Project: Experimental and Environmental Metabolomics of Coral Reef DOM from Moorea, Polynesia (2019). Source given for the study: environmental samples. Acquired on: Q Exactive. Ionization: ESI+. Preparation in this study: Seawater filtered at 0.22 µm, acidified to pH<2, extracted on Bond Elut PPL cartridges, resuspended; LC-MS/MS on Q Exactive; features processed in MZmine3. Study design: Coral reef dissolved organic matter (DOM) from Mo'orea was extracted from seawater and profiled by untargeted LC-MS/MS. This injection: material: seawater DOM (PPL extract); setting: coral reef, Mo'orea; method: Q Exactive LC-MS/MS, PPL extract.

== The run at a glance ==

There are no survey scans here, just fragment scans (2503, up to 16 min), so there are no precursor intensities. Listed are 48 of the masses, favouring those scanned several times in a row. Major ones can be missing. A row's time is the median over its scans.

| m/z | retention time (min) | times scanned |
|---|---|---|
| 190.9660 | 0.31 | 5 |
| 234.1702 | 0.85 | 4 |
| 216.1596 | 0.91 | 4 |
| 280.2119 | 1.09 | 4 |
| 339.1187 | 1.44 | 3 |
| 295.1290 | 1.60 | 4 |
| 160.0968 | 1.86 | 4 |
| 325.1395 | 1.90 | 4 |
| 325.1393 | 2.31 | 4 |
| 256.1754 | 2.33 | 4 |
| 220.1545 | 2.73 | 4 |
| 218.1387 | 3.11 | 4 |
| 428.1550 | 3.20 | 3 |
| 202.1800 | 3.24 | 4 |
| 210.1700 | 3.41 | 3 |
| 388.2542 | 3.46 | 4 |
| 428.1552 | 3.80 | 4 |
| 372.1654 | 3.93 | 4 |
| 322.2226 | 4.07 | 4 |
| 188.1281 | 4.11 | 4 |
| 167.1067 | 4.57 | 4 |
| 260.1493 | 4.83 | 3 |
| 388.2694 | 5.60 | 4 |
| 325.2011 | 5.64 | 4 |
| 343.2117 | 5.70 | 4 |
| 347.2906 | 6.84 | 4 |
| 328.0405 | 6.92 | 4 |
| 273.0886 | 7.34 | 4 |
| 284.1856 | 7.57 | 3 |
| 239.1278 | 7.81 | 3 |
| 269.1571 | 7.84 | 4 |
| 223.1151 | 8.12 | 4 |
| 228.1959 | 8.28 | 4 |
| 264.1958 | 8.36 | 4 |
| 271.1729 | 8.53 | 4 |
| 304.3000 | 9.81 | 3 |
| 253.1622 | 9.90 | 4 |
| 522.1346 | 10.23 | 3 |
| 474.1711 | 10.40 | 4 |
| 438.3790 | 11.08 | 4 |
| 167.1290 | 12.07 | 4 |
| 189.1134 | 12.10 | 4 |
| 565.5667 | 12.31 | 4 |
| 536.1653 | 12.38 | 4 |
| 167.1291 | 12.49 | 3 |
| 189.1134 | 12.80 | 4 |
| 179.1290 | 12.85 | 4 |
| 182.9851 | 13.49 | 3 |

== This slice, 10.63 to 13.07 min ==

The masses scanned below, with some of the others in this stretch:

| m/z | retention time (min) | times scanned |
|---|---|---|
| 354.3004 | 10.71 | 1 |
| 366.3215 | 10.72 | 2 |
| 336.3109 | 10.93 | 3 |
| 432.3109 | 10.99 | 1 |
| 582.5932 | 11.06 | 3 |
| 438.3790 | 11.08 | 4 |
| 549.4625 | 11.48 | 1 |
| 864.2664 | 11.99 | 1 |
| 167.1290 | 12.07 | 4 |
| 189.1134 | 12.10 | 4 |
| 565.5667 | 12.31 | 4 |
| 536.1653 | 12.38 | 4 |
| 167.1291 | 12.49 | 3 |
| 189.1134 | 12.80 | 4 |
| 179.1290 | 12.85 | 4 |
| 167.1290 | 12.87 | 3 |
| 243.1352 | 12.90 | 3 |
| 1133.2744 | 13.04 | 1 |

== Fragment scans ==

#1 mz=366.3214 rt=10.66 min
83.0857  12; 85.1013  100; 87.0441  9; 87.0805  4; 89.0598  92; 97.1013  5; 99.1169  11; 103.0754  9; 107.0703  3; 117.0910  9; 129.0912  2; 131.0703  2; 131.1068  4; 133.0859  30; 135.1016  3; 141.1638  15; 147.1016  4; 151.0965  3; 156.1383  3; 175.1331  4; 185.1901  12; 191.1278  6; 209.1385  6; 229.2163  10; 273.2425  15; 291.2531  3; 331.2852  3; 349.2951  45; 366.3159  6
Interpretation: Likely formula C19H40O5 ([M+NH4]+, ion C19H44NO5+). Likely class: Organooxygen compounds.
Peaks: 349.2951 C19H41O5+ (NH3 lost) | 273.2425 C16H33O3+ | 209.1385 C9H21O5+ | 191.1278 C9H19O4+ | 185.1901 C12H25O+ | 147.1016 C7H15O3+ | 141.1638 C10H21+ | 131.1068 C7H15O2+ | 117.0910 C6H13O2+ | 103.0754 C5H11O2+ | 99.1169 C7H15+ | 97.1013 C7H13+ | 87.0805 C5H11O+ | 87.0441 C4H7O2+ | 85.1013 C6H13+ | 83.0857 C6H11+

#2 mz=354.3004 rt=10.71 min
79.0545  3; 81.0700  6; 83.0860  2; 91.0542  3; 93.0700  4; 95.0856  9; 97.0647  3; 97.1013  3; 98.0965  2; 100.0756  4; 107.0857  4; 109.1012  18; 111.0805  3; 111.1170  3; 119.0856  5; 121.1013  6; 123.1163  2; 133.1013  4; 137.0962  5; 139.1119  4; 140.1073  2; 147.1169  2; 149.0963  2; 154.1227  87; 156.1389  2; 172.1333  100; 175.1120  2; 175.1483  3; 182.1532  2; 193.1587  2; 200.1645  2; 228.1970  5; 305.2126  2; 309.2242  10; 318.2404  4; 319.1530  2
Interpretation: Likely formula C21H39NO3 ([M+H]+, ion C21H40NO3+).
Chance of each structure for C21H39NO3 [M+H]+: 2-[1-[(dodecanoylamino)methyl]cyclohexyl]acetic acid, CCCCCCCCCCCC(=O)NCC1(CC(=O)O)CCCCC1 0.50 | not listed 0.50
Peaks: 172.1333 C9H18NO2+ | 154.1227 C9H16NO+ | 137.0962 C9H13O+ | 121.1013 C9H13+ | 119.0856 C9H11+ | 109.1012 C8H13+ | 100.0756 C5H10NO+ | 95.0856 C7H11+ | 93.0700 C7H9+ | 81.0700 C6H9+

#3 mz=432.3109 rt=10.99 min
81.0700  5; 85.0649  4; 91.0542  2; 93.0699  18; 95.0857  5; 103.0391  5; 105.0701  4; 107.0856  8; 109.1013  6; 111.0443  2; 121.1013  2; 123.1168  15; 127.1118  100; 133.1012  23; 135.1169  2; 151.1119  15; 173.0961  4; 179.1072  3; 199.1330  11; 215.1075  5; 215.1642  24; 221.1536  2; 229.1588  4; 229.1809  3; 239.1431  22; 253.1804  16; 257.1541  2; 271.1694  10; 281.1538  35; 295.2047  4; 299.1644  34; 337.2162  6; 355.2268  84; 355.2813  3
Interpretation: Ion formula C26H42NO4+; adduct and structure open.
Peaks: 355.2268 C23H31O3+ | 337.2162 C23H29O2+ | 271.1694 C18H23O2+ | 253.1804 C15H25O3+ | 215.1642 C12H23O3+ | 215.1075 C14H15O2+ | 199.1330 C11H19O3+ | 173.0961 C12H13O+ | 151.1119 C10H15O+ | 133.1012 C10H13+ | 127.1118 C8H15O+ | 123.1168 C9H15+ | 109.1013 C8H13+ | 107.0856 C8H11+ | 103.0391 C4H7O3+ | 95.0857 C7H11+ | 93.0699 C7H9+ | 81.0700 C6H9+

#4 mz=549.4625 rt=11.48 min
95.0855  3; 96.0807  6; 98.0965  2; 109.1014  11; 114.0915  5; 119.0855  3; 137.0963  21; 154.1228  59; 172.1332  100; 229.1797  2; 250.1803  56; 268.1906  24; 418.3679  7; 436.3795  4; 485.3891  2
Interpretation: Ion formula probably C33H61N2O4+. Another ion of the same compound would help confirm this.
Peaks: 436.3795 C27H50NO3+ | 418.3679 C27H48NO2+ | 268.1906 C15H26NO3+ | 250.1803 C15H24NO2+ | 172.1332 C9H18NO2+ | 154.1228 C9H16NO+ | 137.0963 C9H13O+ | 114.0915 C6H12NO+ | 109.1014 C8H13+ | 96.0807 C6H10N+

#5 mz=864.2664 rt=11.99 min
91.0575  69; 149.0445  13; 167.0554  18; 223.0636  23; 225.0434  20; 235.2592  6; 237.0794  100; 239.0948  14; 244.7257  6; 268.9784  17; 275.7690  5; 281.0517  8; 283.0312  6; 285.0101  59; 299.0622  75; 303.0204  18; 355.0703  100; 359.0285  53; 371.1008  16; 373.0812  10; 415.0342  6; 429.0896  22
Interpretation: Likely siloxane background ion.

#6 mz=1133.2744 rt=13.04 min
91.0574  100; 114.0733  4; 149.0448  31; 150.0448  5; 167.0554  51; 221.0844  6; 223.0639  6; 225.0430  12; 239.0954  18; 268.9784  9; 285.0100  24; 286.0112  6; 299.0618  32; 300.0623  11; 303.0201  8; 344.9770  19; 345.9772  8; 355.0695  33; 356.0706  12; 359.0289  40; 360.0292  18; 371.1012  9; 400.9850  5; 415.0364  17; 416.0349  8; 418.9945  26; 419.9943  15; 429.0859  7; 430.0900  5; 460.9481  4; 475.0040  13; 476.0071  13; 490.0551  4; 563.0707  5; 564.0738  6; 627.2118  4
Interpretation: Likely siloxane background ion.

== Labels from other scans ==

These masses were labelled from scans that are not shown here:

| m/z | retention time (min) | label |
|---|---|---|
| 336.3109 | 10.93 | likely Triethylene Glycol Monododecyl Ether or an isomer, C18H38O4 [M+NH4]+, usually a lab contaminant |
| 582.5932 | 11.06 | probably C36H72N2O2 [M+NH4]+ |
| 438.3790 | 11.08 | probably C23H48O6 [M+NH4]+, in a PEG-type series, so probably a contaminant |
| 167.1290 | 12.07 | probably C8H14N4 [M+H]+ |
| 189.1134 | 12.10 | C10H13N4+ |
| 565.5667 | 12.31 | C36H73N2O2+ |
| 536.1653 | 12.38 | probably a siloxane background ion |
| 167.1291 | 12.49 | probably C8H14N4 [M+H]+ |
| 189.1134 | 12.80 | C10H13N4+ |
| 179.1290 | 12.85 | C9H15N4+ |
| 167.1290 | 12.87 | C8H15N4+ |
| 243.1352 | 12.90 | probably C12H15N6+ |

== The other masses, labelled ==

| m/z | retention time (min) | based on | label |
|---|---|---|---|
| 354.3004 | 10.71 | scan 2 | probably C21H39NO3 [M+H]+ |
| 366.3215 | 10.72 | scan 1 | probably C19H40O5 [M+NH4]+, in a PEG-type series, so probably a contaminant |
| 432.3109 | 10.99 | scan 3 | C26H42NO4+ |
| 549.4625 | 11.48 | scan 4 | tentatively C33H61N2O4+ |
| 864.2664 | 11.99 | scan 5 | probably a siloxane background ion |
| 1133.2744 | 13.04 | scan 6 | probably a siloxane background ion |